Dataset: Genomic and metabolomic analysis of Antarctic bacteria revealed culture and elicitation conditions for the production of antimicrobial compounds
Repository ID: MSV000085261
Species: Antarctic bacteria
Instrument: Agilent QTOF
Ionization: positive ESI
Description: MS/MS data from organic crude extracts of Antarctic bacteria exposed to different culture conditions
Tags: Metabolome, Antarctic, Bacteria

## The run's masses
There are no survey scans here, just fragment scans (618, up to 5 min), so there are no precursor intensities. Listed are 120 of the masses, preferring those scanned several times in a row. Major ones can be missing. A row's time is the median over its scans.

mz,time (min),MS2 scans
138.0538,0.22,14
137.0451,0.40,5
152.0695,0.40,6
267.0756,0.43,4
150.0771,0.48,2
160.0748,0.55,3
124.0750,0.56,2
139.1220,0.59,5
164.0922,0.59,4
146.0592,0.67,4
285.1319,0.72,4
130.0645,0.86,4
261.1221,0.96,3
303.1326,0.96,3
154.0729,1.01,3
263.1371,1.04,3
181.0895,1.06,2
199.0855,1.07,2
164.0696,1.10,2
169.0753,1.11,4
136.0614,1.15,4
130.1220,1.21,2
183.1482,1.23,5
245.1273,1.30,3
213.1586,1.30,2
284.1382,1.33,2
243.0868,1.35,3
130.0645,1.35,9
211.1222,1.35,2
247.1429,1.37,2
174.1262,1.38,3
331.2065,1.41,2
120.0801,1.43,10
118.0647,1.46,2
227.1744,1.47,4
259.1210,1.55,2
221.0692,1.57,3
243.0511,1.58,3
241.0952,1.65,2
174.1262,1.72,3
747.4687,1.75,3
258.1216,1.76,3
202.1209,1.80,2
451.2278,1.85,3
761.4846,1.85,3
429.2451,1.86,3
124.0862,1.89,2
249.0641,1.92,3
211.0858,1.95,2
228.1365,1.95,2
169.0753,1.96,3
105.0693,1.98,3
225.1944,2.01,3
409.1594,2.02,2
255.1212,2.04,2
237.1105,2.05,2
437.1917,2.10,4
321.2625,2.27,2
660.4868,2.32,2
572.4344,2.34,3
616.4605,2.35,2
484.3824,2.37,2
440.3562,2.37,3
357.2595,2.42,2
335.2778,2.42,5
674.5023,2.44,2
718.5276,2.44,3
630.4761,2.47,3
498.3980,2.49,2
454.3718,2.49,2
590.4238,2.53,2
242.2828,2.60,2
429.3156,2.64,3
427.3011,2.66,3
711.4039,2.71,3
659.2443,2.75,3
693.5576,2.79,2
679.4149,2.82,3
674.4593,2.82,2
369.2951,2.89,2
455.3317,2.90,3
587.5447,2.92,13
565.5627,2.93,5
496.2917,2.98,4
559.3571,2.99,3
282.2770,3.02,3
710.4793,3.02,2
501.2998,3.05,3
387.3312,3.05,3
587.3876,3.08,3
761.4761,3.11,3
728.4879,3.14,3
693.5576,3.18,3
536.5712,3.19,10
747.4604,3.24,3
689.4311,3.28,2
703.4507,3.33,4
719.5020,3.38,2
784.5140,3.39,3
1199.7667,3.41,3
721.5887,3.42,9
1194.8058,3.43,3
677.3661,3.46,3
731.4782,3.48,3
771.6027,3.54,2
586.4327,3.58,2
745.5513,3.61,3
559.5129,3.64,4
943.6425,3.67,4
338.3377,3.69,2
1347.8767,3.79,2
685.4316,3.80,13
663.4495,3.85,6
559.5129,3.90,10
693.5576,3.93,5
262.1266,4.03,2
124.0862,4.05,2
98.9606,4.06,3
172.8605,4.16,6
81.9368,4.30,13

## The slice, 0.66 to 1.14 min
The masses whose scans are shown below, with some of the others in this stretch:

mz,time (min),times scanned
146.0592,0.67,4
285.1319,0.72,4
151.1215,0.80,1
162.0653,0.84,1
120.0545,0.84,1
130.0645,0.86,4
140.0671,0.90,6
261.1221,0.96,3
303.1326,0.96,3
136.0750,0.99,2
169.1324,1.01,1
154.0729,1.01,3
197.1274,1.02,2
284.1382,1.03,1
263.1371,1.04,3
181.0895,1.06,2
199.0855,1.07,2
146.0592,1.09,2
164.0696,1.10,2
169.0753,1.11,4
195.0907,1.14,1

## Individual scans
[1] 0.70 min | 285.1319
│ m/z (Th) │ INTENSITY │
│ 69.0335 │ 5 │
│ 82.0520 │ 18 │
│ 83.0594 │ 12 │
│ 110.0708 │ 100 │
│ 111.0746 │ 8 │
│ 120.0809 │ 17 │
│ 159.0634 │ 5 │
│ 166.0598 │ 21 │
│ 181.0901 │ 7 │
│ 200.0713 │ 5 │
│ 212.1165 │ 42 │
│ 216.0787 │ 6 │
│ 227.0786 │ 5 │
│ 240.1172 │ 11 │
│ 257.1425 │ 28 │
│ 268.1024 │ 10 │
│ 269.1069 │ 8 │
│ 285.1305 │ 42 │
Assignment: Tentatively CYCLO(-HIS-PHE), O=C1NC(Cc2cnc[nH]2)C(=O)NC1Cc1ccccc1 or a related isomer (C15H16N4O2, [M+H]+). Estimated probability 0.68. Class: Carboxylic acids and derivatives.
Annotated peaks:
285.1305 C15H17N4O2+ precursor
227.0786 C13H11N2O2+ (loss of C2H6N2)
212.1165 C13H14N3+ (loss of C2H3NO2)
200.0713 C12H10NO2+ (loss of C3H7N3)
166.0598 C7H8N3O2+
120.0809 C8H10N+
110.0708 C5H8N3+
83.0594 C4H7N2+
69.0335 C4H5O+

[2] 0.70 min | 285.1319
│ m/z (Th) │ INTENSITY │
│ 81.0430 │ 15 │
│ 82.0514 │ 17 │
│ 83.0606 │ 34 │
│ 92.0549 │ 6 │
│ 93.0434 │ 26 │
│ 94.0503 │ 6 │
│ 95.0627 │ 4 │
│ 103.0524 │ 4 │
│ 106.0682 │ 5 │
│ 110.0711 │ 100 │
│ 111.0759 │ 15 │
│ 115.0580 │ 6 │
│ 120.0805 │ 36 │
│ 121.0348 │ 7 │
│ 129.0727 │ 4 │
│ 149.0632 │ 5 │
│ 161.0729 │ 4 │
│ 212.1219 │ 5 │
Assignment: Tentatively CYCLO(-HIS-PHE), O=C1NC(Cc2cnc[nH]2)C(=O)NC1Cc1ccccc1 or a related isomer (C15H16N4O2, [M+H]+). This scan alone may not settle the call. Estimated probability 0.66.
Annotated peaks:
120.0805 C8H10N+
110.0711 C5H8N3+
93.0434 C5H5N2+
83.0606 C4H7N2+
81.0430 C4H5N2+

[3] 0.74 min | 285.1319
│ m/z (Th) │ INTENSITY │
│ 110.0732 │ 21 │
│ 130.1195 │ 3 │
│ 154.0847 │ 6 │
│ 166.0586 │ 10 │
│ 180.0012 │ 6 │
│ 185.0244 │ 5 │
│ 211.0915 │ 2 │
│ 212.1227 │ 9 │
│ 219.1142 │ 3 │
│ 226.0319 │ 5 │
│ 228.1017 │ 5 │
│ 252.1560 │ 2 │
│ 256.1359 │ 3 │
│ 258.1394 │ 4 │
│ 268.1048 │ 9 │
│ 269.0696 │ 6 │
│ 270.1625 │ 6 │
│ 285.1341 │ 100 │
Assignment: Ion formula C15H17N4O2+; adduct and structure open. This scan alone may not settle the call.

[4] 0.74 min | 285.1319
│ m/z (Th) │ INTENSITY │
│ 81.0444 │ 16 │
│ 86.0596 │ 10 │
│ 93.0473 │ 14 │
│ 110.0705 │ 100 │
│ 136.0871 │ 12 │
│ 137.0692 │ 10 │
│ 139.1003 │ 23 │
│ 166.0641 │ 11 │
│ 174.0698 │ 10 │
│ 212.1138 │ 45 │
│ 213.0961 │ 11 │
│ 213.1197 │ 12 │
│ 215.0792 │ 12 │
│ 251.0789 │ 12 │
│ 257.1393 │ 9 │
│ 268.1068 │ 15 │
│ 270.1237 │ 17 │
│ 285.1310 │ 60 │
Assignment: Tentatively CYCLO(-HIS-PHE), O=C1NC(Cc2cnc[nH]2)C(=O)NC1Cc1ccccc1 or a related isomer (C15H16N4O2, [M+H]+). Estimated probability 0.65. Class: Carboxylic acids and derivatives. This scan alone may not settle the call.
Annotated peaks:
285.1310 C15H17N4O2+ precursor
268.1068 C15H14N3O2+ (loss of NH3)
257.1393 C14H17N4O+ (loss of CO)
215.0792 C12H11N2O2+ (loss of C3H6N2)
166.0641 C12H8N+
137.0692 C7H9N2O+
136.0871 C7H10N3+
110.0705 C5H8N3+
86.0596 C4H8NO+
81.0444 C4H5N2+

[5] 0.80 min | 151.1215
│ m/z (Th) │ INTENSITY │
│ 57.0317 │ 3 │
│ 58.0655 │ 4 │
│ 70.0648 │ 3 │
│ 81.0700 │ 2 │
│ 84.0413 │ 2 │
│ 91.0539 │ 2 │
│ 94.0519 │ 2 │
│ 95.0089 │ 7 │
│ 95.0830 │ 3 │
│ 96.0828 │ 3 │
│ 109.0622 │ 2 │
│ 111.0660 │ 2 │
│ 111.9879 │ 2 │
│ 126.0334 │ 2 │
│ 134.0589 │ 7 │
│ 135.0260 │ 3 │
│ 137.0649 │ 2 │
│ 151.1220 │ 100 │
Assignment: Tentative composition C9H15N2+. This scan alone may not settle the call.

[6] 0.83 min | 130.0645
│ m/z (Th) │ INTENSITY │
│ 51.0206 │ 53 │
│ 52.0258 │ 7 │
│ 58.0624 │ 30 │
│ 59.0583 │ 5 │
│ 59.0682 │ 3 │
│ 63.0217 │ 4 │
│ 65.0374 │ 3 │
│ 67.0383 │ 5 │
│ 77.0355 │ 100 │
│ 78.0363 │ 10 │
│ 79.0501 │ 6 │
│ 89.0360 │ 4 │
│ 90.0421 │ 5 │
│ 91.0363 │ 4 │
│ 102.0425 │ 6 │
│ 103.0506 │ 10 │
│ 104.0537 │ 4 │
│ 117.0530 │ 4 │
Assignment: Ion formula C9H8N+; adduct and structure open. This scan alone may not settle the call. Much of the strong signal is not assigned to this ion.

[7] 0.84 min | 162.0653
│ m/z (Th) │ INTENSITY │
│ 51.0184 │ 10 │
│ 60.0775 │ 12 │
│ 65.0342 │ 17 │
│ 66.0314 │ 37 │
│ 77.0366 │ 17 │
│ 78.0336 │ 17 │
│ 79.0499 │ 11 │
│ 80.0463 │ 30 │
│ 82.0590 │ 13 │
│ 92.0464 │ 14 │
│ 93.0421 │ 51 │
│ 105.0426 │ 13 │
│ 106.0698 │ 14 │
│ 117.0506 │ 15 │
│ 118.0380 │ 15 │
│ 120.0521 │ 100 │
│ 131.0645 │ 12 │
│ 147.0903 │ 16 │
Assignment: Ion formula C8H8N3O+; adduct and structure open. This scan alone may not settle the call. Much of the strong signal is not assigned to this ion.

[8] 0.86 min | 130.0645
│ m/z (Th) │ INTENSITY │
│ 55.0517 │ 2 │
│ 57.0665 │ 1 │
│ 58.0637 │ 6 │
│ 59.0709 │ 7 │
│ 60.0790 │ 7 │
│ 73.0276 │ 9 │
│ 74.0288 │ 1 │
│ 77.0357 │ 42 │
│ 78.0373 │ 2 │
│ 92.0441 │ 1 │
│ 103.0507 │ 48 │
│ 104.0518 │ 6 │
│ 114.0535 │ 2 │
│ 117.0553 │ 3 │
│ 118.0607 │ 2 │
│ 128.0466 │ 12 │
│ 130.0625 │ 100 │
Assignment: No confident match or formula.

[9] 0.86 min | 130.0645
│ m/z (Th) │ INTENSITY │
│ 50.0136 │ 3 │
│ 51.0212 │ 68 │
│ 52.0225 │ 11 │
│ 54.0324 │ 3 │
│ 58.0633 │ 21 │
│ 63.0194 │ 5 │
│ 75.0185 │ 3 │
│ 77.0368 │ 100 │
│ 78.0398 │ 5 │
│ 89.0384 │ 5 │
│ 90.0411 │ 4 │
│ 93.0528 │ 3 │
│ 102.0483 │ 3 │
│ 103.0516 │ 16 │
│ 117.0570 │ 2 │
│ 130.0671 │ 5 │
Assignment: Ion formula C9H8N+; adduct and structure open. Estimated probability 1.00.
Annotated peaks:
89.0384 C7H5+ (loss of C2H3N)
77.0368 C6H5+ (loss of C3H3N)
51.0212 C4H3+ (loss of C5H5N)

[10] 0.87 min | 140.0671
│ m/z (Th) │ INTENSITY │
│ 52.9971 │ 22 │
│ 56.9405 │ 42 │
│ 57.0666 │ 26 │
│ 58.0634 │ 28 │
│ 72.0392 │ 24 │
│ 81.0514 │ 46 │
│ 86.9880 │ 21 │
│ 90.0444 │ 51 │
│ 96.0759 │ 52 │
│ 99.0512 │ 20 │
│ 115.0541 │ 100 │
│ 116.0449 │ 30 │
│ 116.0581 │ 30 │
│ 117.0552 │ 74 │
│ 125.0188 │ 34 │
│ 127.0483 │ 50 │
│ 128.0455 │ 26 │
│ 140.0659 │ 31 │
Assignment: Tentative composition C5H11NNaO2+. This scan alone may not settle the call. Much of the strong signal is not assigned to this ion.

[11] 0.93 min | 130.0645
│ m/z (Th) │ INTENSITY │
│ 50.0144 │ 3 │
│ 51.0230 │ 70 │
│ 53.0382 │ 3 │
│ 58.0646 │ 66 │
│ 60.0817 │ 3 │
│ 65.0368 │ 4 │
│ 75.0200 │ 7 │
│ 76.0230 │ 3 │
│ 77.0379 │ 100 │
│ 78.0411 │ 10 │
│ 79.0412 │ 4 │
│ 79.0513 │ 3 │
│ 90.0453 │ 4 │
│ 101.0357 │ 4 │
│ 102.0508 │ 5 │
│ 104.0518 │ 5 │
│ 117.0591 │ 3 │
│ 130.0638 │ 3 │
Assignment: Ion formula C9H8N+; adduct and structure open. Estimated probability 1.00.
Annotated peaks:
130.0638 C9H8N+ precursor
77.0379 C6H5+ (loss of C3H3N)
65.0368 C5H5+ (loss of C4H3N)
51.0230 C4H3+ (loss of C5H5N)

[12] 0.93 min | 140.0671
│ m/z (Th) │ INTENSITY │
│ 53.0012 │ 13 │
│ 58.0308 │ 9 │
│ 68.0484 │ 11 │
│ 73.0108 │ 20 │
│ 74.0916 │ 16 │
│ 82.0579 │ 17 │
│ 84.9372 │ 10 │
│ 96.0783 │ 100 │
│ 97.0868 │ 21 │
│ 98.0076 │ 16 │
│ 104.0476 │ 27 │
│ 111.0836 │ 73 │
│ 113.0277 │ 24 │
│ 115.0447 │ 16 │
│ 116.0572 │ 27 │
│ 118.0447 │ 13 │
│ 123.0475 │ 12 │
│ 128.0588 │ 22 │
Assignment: Tentative composition C5H11NNaO2+. This scan alone may not settle the call. Much of the strong signal is not assigned to this ion.

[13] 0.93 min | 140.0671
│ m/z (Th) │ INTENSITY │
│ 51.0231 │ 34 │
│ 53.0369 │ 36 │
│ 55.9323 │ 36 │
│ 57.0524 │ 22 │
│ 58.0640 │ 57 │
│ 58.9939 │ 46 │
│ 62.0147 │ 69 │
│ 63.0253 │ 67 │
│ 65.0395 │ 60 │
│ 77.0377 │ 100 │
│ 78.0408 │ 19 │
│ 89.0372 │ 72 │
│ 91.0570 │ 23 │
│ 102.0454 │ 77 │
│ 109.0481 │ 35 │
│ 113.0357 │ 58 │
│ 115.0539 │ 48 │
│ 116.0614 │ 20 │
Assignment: Ion formula C5H11NNaO2+; adduct and structure open. This ion alone may not settle the call. Much of the strong signal is not assigned to this ion.

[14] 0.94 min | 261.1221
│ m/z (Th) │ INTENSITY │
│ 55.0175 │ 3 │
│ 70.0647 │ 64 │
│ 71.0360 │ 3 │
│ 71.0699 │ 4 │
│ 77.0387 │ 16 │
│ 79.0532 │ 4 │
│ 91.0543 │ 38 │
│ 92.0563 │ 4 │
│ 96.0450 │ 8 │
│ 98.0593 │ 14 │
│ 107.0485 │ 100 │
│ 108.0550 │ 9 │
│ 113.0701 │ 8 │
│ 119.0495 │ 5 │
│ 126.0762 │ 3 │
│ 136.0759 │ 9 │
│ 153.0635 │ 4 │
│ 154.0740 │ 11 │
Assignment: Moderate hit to cyclo(tyrosyl-prolyl), O=C1C(Cc2ccc(O)cc2)N=C(O)C2CCCN12; C14H16N2O3 as [M+H]+. The formula is firmer than the structure. Class: Organic acids and derivatives / Carboxylic acids and derivatives.
Annotated peaks:
136.0759 C8H10NO+
119.0495 C8H7O+
113.0701 C5H9N2O+
107.0485 C7H7O+
98.0593 C5H8NO+
96.0450 C5H6NO+
91.0543 C7H7+
79.0532 C6H7+
77.0387 C6H5+
70.0647 C4H8N+

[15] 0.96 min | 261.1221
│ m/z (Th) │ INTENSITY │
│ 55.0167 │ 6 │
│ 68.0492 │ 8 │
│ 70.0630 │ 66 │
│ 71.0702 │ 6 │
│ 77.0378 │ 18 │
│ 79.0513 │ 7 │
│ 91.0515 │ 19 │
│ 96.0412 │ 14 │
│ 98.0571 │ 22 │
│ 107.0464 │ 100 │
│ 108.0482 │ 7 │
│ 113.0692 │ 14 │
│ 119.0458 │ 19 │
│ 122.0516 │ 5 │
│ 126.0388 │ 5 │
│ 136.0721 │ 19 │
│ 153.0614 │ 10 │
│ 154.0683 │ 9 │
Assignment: Ion formula C14H17N2O3+; adduct and structure open. This scan alone may not settle the call.

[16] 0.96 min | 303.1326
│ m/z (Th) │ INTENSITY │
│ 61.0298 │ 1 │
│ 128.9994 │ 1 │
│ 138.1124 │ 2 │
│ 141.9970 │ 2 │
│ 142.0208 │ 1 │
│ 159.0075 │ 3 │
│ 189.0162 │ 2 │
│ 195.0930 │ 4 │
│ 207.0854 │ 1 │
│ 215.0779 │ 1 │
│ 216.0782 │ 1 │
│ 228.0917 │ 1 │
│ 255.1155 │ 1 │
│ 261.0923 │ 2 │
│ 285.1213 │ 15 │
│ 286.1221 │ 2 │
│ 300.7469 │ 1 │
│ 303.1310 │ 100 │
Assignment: Neutral losses: H2O to 285.1213. Low-mass fragments fit 61.0298 C2H5O2+.

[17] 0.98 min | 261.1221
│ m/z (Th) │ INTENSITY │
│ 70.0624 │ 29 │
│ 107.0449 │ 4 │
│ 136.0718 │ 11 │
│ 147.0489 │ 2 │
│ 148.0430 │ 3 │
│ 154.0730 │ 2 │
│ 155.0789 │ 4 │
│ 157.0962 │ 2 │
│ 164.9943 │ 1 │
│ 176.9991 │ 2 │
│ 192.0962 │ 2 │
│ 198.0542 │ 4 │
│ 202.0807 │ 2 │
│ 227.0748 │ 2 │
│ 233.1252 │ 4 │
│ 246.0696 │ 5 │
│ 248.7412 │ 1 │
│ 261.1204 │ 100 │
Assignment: Ion formula C14H17N2O3+; adduct and structure open. This scan alone may not settle the call.

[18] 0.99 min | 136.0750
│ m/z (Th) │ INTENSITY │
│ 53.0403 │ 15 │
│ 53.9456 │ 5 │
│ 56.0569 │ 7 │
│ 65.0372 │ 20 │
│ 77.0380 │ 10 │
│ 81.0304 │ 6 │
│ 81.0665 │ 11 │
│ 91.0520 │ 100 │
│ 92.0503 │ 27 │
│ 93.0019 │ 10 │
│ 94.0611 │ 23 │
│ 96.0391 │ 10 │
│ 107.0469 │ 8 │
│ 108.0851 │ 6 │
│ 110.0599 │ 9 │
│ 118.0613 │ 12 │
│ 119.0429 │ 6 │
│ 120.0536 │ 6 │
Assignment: Ion formula C8H10NO+; adduct and structure open. Much of the strong signal is not assigned to this ion.

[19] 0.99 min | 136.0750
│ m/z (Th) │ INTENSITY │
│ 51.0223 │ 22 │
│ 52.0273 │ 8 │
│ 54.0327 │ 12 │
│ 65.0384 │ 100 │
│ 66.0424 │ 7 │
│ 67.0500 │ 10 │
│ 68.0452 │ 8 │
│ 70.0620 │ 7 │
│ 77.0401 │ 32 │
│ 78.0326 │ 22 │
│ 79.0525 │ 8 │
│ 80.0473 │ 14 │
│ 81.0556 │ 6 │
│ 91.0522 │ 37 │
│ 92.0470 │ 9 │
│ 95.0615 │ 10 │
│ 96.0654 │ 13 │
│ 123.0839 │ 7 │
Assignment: Ion formula C8H10NO+; adduct and structure open. Estimated probability 1.00.
Annotated peaks:
79.0525 C6H7+ (loss of C2H3NO)
78.0326 C5H4N+ (loss of C3H6O)
65.0384 C5H5+ (loss of C3H5NO)
54.0327 C3H4N+ (loss of C5H6O)
51.0223 C4H3+ (loss of C4H7NO)

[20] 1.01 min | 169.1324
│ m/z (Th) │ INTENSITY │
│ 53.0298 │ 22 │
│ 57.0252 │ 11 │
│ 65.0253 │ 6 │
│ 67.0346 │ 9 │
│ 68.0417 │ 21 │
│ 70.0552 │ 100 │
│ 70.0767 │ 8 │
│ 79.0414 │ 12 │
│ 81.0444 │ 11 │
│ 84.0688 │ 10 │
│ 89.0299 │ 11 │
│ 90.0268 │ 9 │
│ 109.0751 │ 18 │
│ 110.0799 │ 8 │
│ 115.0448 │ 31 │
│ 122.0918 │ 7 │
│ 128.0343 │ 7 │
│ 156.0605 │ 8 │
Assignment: Ion formula C9H17N2O+; adduct and structure open. This scan alone may not settle the call. Much of the strong signal is not assigned to this ion.

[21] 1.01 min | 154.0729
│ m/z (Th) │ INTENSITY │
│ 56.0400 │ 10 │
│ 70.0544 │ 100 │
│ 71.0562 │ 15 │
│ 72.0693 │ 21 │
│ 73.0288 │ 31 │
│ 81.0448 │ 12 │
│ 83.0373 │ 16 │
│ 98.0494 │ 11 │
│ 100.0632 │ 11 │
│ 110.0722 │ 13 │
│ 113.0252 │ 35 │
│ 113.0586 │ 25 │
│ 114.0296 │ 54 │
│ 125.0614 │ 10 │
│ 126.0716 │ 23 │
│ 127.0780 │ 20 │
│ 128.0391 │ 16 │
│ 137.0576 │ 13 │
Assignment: Low-mass fragments fit 81.0448 C4H5N2+.

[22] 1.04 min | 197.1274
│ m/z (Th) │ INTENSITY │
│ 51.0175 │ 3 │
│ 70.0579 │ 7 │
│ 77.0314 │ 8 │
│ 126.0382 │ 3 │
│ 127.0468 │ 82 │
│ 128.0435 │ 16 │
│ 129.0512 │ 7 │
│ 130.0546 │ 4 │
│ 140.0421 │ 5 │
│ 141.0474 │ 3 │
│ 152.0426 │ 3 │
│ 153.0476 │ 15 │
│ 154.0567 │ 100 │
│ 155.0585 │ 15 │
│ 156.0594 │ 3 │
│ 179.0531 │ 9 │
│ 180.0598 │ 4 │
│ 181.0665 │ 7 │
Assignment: Tentative composition C10H17N2O2+. This scan alone may not settle the call. Much of the strong signal is not assigned to this ion.

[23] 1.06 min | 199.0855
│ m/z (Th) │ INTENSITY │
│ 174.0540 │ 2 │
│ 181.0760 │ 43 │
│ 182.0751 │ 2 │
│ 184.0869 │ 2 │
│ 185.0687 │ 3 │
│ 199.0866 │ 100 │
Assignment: C12H11N2O+; most likely C12H10N2O as [M+H]+. No structure assigned. Estimated probability 0.98.
Ranked candidates for C12H10N2O [M+H]+:
4-Nitrosodiphenylamine, O=Nc1ccc(Nc2ccccc2)cc1 (0.34)
OCc1nccc2c1[nH]c1ccccc12 (0.06)
none of these (0.60)
Annotated peaks:
199.0866 C12H11N2O+ precursor
185.0687 C11H9N2O+ (loss of CH2)
181.0760 C12H9N2+ (loss of H2O)

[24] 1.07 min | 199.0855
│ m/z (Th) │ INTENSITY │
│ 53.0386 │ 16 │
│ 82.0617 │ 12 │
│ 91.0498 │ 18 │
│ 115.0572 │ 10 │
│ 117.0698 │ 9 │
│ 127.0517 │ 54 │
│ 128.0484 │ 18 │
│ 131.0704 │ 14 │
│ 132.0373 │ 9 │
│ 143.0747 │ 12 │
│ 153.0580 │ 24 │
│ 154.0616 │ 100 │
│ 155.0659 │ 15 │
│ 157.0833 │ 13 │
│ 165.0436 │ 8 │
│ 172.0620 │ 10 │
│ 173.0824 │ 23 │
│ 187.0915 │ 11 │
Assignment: C12H11N2O+; most likely C12H10N2O as [M+H]+. No structure assigned. Much of the strong signal is not assigned to this ion.

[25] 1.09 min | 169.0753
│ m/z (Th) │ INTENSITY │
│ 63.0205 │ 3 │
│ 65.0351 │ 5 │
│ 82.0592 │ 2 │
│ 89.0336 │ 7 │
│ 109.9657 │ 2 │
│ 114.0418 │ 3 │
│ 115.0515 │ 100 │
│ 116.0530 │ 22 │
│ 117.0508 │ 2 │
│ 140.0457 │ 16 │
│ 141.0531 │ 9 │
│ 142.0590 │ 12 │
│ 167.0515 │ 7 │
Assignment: Ion formula C11H9N2+; adduct and structure open. This scan alone may not settle the call. Much of the strong signal is not assigned to this ion.

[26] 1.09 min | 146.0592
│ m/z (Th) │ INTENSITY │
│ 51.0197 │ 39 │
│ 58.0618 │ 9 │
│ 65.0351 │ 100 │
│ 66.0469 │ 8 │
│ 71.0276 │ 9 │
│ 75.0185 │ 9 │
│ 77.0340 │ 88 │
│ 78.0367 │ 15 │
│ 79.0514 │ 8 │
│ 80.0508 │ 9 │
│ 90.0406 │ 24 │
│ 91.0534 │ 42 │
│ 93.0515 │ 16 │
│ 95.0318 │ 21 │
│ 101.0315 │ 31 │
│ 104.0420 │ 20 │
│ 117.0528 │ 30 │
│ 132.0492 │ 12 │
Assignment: Ion formula C9H8NO+; adduct and structure open. Much of the strong signal is not assigned to this ion.

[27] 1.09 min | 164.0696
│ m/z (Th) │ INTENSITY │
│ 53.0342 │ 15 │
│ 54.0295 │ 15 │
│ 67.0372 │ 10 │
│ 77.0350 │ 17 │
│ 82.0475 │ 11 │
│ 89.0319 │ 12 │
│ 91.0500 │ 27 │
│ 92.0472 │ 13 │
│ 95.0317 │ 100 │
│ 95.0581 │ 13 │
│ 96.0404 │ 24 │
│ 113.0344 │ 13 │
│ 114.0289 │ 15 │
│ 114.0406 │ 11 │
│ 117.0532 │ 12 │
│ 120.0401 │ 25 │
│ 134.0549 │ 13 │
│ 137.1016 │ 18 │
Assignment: Tentative composition C9H10NO2+. Much of the strong signal is not assigned to this ion.

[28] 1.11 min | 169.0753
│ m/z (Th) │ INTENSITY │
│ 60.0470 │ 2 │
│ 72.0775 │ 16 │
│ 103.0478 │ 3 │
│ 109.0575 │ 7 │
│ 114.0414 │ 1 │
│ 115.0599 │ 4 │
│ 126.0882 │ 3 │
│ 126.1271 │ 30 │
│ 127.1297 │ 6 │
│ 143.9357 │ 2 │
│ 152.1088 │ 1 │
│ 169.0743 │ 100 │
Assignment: Ion formula C11H9N2+; adduct and structure open. This scan alone may not settle the call.

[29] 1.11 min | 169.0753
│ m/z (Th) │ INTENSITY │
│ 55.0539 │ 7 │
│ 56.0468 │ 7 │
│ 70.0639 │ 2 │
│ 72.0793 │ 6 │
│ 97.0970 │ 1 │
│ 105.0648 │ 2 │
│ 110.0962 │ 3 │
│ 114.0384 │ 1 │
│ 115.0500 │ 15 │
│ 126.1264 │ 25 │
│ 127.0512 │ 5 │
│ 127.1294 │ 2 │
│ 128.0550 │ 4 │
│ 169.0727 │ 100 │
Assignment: No confident match or formula.

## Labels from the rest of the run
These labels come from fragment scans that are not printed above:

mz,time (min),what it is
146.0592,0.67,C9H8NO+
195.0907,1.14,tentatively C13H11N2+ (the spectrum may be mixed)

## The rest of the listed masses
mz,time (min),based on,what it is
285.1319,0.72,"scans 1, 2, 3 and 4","tentatively CYCLO(-HIS-PHE) or an isomer, C15H16N4O2 [M+H]+"
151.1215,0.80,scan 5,tentatively C9H15N2+
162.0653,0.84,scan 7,probably C8H8N3O+ (the spectrum may be mixed)
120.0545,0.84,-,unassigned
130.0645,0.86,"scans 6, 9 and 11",probably C9H8N+ (the spectrum may be mixed)
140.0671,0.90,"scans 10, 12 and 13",tentatively C5H11NNaO2+ (the spectrum may be mixed)
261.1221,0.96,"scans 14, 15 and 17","tentatively cyclo(tyrosyl-prolyl) or an isomer, C14H16N2O3 [M+H]+"
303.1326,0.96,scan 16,unassigned
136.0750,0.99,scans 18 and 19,probably C8H10NO+ (the spectrum may be mixed)
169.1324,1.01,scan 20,probably C9H17N2O+ (the spectrum may be mixed)
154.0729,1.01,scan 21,unassigned
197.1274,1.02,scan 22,tentatively C10H17N2O2+ (the spectrum may be mixed)
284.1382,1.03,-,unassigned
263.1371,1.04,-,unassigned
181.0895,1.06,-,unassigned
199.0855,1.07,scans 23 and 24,probably C12H10N2O [M+H]+
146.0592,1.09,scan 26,probably C9H8NO+ (the spectrum may be mixed)
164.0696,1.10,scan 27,tentatively C9H10NO2+ (the spectrum may be mixed)
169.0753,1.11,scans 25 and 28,probably C11H9N2+ (the spectrum may be mixed)